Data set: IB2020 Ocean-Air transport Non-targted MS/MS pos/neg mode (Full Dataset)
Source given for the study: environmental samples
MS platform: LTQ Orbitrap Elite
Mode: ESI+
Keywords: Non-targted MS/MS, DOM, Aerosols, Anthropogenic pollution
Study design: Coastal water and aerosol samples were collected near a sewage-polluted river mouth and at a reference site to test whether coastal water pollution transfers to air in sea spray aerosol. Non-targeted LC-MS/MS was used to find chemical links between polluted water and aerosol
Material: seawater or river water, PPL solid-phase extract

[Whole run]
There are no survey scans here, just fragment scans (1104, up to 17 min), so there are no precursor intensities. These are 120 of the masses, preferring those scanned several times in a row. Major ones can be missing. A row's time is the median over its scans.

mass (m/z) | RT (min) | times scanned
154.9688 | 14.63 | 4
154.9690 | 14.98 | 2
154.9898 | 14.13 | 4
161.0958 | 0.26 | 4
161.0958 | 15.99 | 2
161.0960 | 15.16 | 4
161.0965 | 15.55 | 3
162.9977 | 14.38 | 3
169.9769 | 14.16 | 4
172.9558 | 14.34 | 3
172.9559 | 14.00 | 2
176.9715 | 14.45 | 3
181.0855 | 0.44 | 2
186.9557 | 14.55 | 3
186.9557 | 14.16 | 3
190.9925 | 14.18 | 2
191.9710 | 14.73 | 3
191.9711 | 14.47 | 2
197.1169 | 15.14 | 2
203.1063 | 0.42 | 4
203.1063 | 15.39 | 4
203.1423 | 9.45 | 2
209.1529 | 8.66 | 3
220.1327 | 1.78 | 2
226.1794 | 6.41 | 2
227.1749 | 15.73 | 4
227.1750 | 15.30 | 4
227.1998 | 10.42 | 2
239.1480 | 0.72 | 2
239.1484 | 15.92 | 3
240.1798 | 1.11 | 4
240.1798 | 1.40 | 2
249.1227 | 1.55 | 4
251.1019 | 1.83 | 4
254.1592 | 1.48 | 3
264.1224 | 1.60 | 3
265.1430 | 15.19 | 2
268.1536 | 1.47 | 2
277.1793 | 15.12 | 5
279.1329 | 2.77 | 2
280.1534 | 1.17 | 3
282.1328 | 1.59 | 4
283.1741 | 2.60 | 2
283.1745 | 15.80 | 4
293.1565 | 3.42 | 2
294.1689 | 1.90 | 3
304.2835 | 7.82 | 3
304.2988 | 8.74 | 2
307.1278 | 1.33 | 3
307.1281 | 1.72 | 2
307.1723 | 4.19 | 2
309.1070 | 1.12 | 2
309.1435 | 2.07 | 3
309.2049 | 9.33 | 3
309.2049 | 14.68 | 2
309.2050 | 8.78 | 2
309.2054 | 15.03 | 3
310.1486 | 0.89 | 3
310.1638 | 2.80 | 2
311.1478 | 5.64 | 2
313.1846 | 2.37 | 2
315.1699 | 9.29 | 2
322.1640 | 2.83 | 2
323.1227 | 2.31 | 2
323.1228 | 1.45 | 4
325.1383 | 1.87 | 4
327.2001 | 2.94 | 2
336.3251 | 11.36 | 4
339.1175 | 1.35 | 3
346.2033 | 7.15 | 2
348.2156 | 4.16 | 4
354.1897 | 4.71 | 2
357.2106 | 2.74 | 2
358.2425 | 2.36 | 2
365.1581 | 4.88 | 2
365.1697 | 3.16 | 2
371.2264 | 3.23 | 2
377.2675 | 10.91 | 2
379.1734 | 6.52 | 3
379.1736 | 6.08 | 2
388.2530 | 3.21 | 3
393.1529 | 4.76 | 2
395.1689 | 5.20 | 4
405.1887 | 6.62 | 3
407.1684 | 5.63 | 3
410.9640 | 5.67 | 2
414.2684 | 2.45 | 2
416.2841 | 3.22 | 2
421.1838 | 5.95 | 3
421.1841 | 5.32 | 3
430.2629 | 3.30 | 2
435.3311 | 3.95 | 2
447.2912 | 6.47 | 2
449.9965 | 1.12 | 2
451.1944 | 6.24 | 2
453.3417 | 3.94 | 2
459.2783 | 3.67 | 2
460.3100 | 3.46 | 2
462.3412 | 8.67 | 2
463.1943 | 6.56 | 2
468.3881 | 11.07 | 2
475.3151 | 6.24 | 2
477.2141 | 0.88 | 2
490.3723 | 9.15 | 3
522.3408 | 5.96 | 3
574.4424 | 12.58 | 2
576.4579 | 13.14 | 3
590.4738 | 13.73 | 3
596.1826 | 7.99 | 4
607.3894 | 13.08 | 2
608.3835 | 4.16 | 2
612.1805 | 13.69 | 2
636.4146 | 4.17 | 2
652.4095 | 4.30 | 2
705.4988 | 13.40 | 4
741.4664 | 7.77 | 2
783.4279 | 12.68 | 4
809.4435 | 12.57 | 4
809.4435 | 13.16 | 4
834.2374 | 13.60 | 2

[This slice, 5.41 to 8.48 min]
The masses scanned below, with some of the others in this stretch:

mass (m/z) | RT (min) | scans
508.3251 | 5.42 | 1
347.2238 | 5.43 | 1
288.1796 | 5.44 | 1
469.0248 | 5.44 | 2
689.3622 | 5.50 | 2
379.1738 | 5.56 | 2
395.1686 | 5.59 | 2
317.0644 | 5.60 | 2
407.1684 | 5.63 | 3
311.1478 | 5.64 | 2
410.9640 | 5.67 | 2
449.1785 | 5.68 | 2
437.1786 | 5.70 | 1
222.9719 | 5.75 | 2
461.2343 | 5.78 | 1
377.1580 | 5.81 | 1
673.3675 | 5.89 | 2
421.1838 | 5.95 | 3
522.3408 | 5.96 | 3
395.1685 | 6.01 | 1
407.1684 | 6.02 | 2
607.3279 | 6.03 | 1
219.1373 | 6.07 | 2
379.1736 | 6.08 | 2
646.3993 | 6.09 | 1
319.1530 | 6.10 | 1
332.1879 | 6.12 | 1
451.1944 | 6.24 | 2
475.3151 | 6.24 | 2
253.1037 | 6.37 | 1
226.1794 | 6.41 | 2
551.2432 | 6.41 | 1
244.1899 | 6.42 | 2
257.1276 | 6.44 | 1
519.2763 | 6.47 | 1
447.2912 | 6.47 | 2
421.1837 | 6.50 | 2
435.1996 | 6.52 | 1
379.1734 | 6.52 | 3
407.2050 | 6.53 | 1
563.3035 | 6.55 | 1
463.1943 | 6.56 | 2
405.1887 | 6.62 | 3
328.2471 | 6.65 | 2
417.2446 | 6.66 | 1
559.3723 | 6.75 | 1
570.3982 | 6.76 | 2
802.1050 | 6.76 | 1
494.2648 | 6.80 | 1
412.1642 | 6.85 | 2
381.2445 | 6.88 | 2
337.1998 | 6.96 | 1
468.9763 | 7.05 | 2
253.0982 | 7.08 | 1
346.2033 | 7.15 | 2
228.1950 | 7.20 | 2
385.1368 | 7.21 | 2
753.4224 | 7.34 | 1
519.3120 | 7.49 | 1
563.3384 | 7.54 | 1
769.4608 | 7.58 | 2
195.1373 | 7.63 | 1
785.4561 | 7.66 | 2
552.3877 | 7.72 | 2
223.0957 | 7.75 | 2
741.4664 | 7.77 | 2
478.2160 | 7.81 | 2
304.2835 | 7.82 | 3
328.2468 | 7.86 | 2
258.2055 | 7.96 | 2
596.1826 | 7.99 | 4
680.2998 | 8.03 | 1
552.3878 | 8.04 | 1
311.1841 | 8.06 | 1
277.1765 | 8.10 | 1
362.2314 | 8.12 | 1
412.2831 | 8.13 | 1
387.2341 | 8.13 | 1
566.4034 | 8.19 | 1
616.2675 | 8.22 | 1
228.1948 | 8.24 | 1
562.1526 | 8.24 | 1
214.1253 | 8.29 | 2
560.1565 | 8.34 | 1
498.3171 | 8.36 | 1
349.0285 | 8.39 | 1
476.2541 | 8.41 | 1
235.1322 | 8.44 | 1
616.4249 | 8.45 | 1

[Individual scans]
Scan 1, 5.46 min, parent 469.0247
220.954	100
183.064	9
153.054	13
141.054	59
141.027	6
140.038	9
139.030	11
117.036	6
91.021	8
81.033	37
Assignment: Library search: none. No confident formula. Small ions: 153.054 C8H9O3+, 141.054 C7H9O3+, 81.033 C5H5O+.

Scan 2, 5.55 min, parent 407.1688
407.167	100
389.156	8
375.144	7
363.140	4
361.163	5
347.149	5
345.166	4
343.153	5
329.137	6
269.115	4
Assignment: C21H27O8+; most likely C21H26O8 as [M+H]+. No structure assigned.
Fragment ions:
  407.167 C21H27O8+ (precursor)
  389.156 C21H25O7+ (loss of H2O)
  361.163 C20H25O6+ (loss of CH2O2)
  345.166 C20H25O5+ (loss of CH2O3)
  343.153 C20H23O5+ (loss of CH2O2 + H2O)
  329.137 C19H21O5+ (loss of C2H6O3)
  269.115 C17H17O3+

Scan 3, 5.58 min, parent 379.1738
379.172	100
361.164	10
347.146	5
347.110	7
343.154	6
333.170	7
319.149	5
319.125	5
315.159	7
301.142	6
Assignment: Composition C20H27O7+; not identified further. This scan alone may not settle the call.

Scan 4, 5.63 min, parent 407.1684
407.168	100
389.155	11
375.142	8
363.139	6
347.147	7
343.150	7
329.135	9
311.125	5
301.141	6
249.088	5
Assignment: C21H27O8+; most likely C21H26O8 as [M+H]+. No structure assigned.
Fragment ions:
  407.168 C21H27O8+ (precursor)
  375.142 C20H23O7+ (loss of CH4O)
  347.147 C19H23O6+ (loss of C2H4O2)
  329.135 C19H21O5+ (loss of C2H6O3)
  311.125 C19H19O4+
  301.141 C18H21O4+

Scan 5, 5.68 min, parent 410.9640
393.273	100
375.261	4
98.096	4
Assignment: Likely inorganic or metal-containing ion. This scan alone may not settle the call.

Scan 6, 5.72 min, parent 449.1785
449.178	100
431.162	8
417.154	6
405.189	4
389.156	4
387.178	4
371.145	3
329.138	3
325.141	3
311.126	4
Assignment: Composition C23H29O9+; not identified further.
Fragment ions:
  449.178 C23H29O9+ (precursor)
  405.189 C22H29O7+ (loss of CO2)
  389.156 C21H25O7+ (loss of C2H4O2)
  387.178 C22H27O6+ (loss of CH2O3)
  371.145 C21H23O6+ (loss of C2H6O3)
  325.141 C20H21O4+
  311.126 C19H19O4+

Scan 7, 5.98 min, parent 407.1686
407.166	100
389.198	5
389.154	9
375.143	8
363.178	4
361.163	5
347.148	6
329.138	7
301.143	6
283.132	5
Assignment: C21H27O8+; most likely C21H26O8 as [M+H]+. No structure assigned.

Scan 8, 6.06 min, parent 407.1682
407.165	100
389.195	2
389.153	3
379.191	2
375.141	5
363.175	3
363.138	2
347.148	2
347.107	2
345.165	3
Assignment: Composition C21H27O8+; not identified further. This scan alone may not settle the call.

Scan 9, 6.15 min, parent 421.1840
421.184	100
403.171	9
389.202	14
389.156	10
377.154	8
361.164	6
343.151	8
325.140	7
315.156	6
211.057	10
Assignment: C22H29O8+; most likely C22H28O8 as [M+H]+. No structure assigned.
Fragment ions:
  421.184 C22H29O8+ (precursor)
  403.171 C22H27O7+ (loss of H2O)
  389.156 C21H25O7+ (loss of CH4O)
  343.151 C20H23O5+ (loss of C2H6O3)
  325.140 C20H21O4+

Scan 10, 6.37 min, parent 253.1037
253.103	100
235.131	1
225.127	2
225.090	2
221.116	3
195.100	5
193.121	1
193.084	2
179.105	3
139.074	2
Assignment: Composition C11H18NaO5+; not identified further. This ion alone may not settle the call.
Fragment ions:
  253.103 C11H18NaO5+ (precursor)
  195.100 C11H15O3+
  193.084 C11H13O3+
  179.105 C11H15O2+
  139.074 C8H11O2+

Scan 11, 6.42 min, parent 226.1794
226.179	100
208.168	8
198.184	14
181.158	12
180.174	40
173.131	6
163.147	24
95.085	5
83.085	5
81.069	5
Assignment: Composition C13H24NO2+; not identified further.
Fragment ions:
  226.179 C13H24NO2+ (precursor)
  208.168 C13H22NO+ (loss of H2O)
  198.184 C12H24NO+ (loss of CO)
  181.158 C12H21O+ (loss of CH3NO)
  180.174 C12H22N+ (loss of CH2O2)
  173.131 C13H17+ (loss of 2 H2O + NH3)
  163.147 C12H19+ (loss of CH5NO2)
  95.085 C7H11+
  83.085 C6H11+
  81.069 C6H9+

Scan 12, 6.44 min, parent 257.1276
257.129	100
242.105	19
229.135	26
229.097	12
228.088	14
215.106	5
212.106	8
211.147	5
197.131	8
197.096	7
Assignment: Tentative composition C15H17N2O2+. This scan alone may not settle the call.

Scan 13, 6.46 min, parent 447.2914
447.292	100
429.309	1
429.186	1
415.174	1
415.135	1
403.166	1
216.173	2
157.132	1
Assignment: Composition C21H44NaO8+; not identified further. This ion alone may not settle the call.

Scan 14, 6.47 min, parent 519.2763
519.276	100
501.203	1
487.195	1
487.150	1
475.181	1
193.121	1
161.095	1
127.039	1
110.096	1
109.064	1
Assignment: Tentative composition C23H44NaO11+. This ion alone may not settle the call.

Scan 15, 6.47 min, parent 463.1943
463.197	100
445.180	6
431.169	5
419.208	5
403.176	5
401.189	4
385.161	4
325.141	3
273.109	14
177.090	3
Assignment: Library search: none. No confident formula.

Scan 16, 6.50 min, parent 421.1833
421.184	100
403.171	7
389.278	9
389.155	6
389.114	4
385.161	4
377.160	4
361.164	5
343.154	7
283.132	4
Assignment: Composition C22H29O8+; not identified further. This scan alone may not settle the call.

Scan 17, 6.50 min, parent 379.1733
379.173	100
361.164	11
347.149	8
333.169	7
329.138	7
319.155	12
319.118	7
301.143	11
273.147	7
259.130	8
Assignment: Composition C20H27O7+; not identified further.

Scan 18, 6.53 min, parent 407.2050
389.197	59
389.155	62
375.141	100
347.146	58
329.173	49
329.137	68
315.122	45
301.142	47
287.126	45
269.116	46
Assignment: C22H31O7+; most likely C22H30O7 as [M+H]+. No structure assigned.
Fragment ions:
  347.146 C19H23O6+ (loss of C3H8O)
  329.173 C20H25O4+ (loss of C2H6O3)
  329.137 C19H21O5+
  301.142 C18H21O4+
  287.126 C17H19O4+

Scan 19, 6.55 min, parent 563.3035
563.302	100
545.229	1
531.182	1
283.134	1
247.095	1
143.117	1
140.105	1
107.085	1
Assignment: Tentative composition C25H48NaO12+. This ion alone may not settle the call.

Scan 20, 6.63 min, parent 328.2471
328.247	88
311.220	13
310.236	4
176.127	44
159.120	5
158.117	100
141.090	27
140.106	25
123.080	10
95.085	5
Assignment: Level 3: C18H33NO4 | [M+H]+ | CC(C)CC1NC(=O)CCCCCCCC(C)OC(=O)CC1O or isomer.
Fragment ions:
  328.247 C18H34NO4+ (precursor)
  310.236 C18H32NO3+ (loss of H2O)
  176.127 C8H18NO3+
  158.117 C8H16NO2+
  140.106 C8H14NO+
  123.080 C8H11O+

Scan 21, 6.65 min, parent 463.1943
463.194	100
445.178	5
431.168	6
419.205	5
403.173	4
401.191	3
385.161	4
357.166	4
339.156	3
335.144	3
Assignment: Composition C24H31O9+; not identified further.
Fragment ions:
  463.194 C24H31O9+ (precursor)
  431.168 C23H27O8+ (loss of CH4O)
  419.205 C23H31O7+ (loss of CO2)
  403.173 C22H27O7+ (loss of C2H4O2)
  385.161 C22H25O6+ (loss of C2H6O3)
  357.166 C21H25O5+
  339.156 C21H23O4+

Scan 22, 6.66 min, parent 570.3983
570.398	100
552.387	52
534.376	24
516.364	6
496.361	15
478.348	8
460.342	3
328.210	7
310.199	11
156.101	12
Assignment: C31H56NO8+; most likely C31H55NO8 as [M+H]+. No structure assigned.
Fragment ions:
  570.398 C31H56NO8+ (precursor)
  552.387 C31H54NO7+ (loss of H2O)
  534.376 C31H52NO6+ (loss of 2 H2O)
  516.364 C31H50NO5+ (loss of 3 H2O)
  496.361 C28H50NO6+ (loss of C3H6O2)
  478.348 C28H48NO5+ (loss of C3H8O3)
  328.210 C17H30NO5+
  310.199 C17H28NO4+
  156.101 C8H14NO2+

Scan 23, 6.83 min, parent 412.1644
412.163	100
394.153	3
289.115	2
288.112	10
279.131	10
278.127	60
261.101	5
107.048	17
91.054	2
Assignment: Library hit: Coelenteramide; C25H21N3O3; [M+H]+; OC(Cc1ccc(O)cc1)=Nc1ncc(-c2ccc(O)cc2)nc1Cc1ccccc1.
Fragment ions:
  412.163 C25H22N3O3+ (precursor)
  394.153 C25H20N3O2+ (loss of H2O)
  288.112 C18H14N3O+
  278.127 C17H16N3O+
  261.101 C17H13N2O+
  107.048 C7H7O+ hydroxybenzyl
  91.054 C7H7+ benzyl/tropylium

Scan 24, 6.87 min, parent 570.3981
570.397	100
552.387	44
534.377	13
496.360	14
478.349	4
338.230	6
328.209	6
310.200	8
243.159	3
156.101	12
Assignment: C31H56NO8+; most likely C31H55NO8 as [M+H]+. No structure assigned.
Fragment ions:
  570.397 C31H56NO8+ (precursor)
  552.387 C31H54NO7+ (loss of H2O)
  534.377 C31H52NO6+ (loss of 2 H2O)
  496.360 C28H50NO6+ (loss of C3H6O2)
  478.349 C28H48NO5+ (loss of C3H8O3)
  338.230 C19H32NO4+
  328.209 C17H30NO5+
  310.200 C17H28NO4+
  156.101 C8H14NO2+

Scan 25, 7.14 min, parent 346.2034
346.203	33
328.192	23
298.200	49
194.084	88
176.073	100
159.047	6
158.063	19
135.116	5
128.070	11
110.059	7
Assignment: Tentative composition C17H32NO4S+.
Fragment ions:
  346.203 C17H32NO4S+ (precursor)
  328.192 C17H30NO3S+ (loss of H2O)
  298.200 C16H28NO4+ (loss of CH4S)
  194.084 C7H16NO3S+
  176.073 C7H14NO2S+
  159.047 C7H11O2S+
  158.063 C7H12NOS+
  135.116 C10H15+
  128.070 C6H10NO2+
  110.059 C6H8NO+

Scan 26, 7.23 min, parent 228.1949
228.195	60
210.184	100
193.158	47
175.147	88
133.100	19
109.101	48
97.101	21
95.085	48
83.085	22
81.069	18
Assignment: Composition C13H26NO2+; not identified further. Class: Fatty Acyls.
Fragment ions:
  228.195 C13H26NO2+ (precursor)
  210.184 C13H24NO+ (loss of H2O)
  193.158 C13H21O+ (loss of H2O + NH3)
  175.147 C13H19+ (loss of 2 H2O + NH3)
  133.100 C10H13+
  109.101 C8H13+
  97.101 C7H13+
  95.085 C7H11+
  83.085 C6H11+
  81.069 C6H9+

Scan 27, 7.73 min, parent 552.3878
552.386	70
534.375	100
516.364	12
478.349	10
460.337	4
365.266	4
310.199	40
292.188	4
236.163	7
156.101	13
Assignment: Tentative composition C31H54NO7+.
Fragment ions:
  552.386 C31H54NO7+ (precursor)
  534.375 C31H52NO6+ (loss of H2O)
  516.364 C31H50NO5+ (loss of 2 H2O)
  478.349 C28H48NO5+ (loss of C3H6O2)
  365.266 C22H37O4+
  310.199 C17H28NO4+
  292.188 C17H26NO3+
  236.163 C14H22NO2+
  156.101 C8H14NO2+

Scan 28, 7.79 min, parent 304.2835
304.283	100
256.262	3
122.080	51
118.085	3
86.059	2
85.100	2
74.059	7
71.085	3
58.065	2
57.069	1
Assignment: Composition C17H38NO3+; not identified further.
Fragment ions:
  304.283 C17H38NO3+ (precursor)
  256.262 C16H34NO+ (loss of CH4O2)
  122.080 C4H12NO3+
  118.085 C5H12NO2+
  86.059 C4H8NO+
  85.100 C6H13+
  74.059 C3H8NO+
  71.085 C5H11+

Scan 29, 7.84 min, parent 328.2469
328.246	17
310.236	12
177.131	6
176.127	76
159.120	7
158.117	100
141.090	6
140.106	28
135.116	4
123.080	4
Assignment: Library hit: CC(C)CC1NC(=O)CCCCCCCC(C)OC(=O)CC1O; C18H33NO4; [M+H]+.
Fragment ions:
  328.246 C18H34NO4+ (precursor)
  310.236 C18H32NO3+ (loss of H2O)
  176.127 C8H18NO3+
  158.117 C8H16NO2+
  140.106 C8H14NO+
  135.116 C10H15+
  123.080 C8H11O+

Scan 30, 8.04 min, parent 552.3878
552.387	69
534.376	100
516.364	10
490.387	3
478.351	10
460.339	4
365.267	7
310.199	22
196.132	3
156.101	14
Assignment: Tentative composition C31H54NO7+.
Fragment ions:
  552.387 C31H54NO7+ (precursor)
  534.376 C31H52NO6+ (loss of H2O)
  516.364 C31H50NO5+ (loss of 2 H2O)
  478.351 C28H48NO5+ (loss of C3H6O2)
  365.267 C22H37O4+
  310.199 C17H28NO4+
  156.101 C8H14NO2+

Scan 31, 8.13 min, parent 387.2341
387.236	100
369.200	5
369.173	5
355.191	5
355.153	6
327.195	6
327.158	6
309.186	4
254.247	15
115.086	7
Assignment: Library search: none. No confident formula. Neutral losses: C6H6 to 309.186. Small ions: 115.086 C5H11N2O+.

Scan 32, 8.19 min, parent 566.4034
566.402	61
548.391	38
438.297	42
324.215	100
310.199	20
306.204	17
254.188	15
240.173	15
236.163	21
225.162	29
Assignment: Tentative composition C32H56NO7+.
Fragment ions:
  566.402 C32H56NO7+ (precursor)
  548.391 C32H54NO6+ (loss of H2O)
  324.215 C18H30NO4+
  310.199 C17H28NO4+
  306.204 C18H28NO3+
  254.188 C18H24N+
  240.173 C17H22N+
  236.163 C14H22NO2+
  225.162 C17H21+

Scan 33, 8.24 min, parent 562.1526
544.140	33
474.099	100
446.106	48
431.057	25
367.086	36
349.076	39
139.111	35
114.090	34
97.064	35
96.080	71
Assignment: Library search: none. Ranked ion formulas (unconfirmed): C26H28NO13+, score 0.78. If right, neutral C26H27NO13, [M+H]+. Under C26H28NO13+: fragment formulas: 544.140 C26H26NO12+, 474.099 C22H20NO11+, 446.106 C21H20NO10+, 431.057 C20H15O11+, 139.111 C9H15O+, 114.090 C6H12NO+, 97.064 C6H9O+, 96.080 C6H10N+. Neutral losses: H2O to 544.140.

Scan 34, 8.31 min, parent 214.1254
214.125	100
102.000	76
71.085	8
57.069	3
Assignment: Octhilinone, CCCCCCCCn1sccc1=O; C11H19NOS, [M+H]+. No standard was run.
Fragment ions:
  214.125 C11H20NOS+ (precursor)
  102.000 C3H4NOS+
  71.085 C5H11+
  57.069 C4H9+
Chance of each structure for C11H19NOS [M+H]+:
  97% Octhilinone, CCCCCCCCn1sccc1=O
  3% other

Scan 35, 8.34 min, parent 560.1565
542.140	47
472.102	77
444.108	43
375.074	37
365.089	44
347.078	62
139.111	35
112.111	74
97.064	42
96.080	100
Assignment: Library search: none. Ranked ion formulas (unconfirmed): C27H30NO10S+, score 0.36. Small ions: 139.111 C9H15O+, 112.111 C7H14N+, 97.064 C6H9O+, 96.080 C6H10N+.

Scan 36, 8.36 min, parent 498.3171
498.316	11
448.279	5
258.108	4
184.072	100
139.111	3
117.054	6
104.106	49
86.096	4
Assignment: A weak lead: LPC 15:0;O, C23H48NO8P, [M+H]+.
Fragment ions:
  498.316 C23H49NO8P+ (precursor)
  448.279 C22H43NO6P+
  184.072 C5H15NO4P+
  117.054 C5H9O3+
  104.106 C5H14NO+

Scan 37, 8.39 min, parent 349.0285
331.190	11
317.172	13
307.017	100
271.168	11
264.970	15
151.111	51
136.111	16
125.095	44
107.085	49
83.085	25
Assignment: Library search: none. Ranked ion formulas (unconfirmed): C10H15NaO10P+, score 0.16. Neutral losses: C2H2O to 307.017. Small ions: 136.111 C9H14N+, 125.095 C8H13O+, 107.085 C8H11+, 83.085 C6H11+.

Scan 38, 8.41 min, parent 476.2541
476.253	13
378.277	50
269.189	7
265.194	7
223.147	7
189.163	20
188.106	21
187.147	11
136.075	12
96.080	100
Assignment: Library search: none. Ranked ion formulas (unconfirmed): C26H39NO5P+, score 0.30. Neutral losses: H3PO4 to 378.277. Small ions: 136.075 C8H10NO+, 96.080 C6H10N+.

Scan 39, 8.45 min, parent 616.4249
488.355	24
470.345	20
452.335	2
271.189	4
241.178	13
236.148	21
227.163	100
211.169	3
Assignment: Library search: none. Ranked ion formulas (unconfirmed): C29H62NO12+, score 0.61. If right, neutral C29H58O12, [M+NH4]+. Under C29H62NO12+: assigned product ions: 488.355 C26H50NO7+, 470.345 C26H48NO6+, 241.178 C14H25O3+, 236.148 C10H22NO5+, 227.163 C13H23O3+.

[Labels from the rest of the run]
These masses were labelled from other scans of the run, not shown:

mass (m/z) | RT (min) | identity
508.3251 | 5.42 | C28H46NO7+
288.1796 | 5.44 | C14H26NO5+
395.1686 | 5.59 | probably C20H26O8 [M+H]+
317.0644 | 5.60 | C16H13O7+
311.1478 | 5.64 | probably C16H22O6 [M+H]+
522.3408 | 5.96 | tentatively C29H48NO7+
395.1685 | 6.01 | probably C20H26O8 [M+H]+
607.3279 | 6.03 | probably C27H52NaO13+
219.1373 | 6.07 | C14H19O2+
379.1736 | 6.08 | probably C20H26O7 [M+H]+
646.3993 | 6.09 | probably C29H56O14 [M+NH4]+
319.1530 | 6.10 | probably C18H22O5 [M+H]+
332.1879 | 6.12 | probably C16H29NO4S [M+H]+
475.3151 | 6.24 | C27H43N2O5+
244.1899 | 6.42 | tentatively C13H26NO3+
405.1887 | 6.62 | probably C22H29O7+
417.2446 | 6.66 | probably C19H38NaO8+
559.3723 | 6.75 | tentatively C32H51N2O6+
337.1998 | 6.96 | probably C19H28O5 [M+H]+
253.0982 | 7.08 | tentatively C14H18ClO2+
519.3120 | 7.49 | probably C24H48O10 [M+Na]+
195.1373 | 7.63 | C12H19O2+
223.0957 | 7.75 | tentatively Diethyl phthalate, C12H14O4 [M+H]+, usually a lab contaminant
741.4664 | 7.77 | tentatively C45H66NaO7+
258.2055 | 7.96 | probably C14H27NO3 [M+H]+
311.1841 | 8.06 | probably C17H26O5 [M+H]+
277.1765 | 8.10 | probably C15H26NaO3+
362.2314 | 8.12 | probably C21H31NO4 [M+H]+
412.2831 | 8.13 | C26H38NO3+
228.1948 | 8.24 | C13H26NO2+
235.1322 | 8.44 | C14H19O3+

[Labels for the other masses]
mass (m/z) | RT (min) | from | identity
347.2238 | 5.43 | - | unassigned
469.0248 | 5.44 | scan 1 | unassigned
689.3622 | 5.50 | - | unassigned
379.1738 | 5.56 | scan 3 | probably C20H27O7+
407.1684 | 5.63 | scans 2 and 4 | probably C21H26O8 [M+H]+
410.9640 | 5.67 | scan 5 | probably an inorganic or metal-containing ion
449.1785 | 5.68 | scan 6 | C23H29O9+
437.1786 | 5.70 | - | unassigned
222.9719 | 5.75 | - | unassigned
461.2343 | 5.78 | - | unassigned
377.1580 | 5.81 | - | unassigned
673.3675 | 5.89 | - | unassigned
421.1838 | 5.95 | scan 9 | probably C22H28O8 [M+H]+
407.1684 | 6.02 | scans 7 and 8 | probably C21H26O8 [M+H]+
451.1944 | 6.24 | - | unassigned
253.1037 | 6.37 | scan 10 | probably C11H18NaO5+
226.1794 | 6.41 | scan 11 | C13H24NO2+
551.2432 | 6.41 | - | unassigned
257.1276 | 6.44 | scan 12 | tentatively C15H17N2O2+
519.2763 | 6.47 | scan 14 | tentatively C23H44NaO11+
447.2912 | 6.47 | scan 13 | probably C21H44NaO8+
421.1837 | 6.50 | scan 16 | probably C22H29O8+
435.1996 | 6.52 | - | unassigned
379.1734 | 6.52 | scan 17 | probably C20H27O7+
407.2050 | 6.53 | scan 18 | probably C22H30O7 [M+H]+
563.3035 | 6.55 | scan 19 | tentatively C25H48NaO12+
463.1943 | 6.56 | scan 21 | C24H31O9+
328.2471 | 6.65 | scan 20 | tentatively CC(C)CC1NC(=O)CCCCCCCC(C)OC(=O)CC1O or an isomer, C18H33NO4 [M+H]+
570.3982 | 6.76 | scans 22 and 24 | probably C31H55NO8 [M+H]+
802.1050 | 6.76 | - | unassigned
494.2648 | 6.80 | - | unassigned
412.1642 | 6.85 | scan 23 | putatively Coelenteramide, C25H21N3O3 [M+H]+
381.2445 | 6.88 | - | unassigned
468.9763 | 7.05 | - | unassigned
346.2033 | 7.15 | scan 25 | tentatively C17H32NO4S+
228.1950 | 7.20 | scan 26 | C13H26NO2+
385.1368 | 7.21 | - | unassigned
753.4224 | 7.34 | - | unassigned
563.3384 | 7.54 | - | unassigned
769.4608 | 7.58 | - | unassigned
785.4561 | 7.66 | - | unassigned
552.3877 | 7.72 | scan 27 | tentatively C31H54NO7+
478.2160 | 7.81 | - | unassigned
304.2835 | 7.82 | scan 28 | C17H38NO3+
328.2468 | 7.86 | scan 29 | putatively CC(C)CC1NC(=O)CCCCCCCC(C)OC(=O)CC1O, C18H33NO4 [M+H]+
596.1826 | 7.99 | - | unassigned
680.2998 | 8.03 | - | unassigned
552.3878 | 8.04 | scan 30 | tentatively C31H54NO7+
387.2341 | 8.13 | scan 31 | unassigned
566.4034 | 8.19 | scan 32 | tentatively C32H56NO7+
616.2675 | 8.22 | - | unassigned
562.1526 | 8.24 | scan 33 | unassigned
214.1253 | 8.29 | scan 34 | Octhilinone, C11H19NOS [M+H]+, usually a lab contaminant
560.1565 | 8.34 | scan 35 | unassigned
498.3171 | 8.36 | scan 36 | tentatively LPC 15:0;O, C23H48NO8P [M+H]+
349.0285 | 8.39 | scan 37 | unassigned
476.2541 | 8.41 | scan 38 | unassigned
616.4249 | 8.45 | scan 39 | unassigned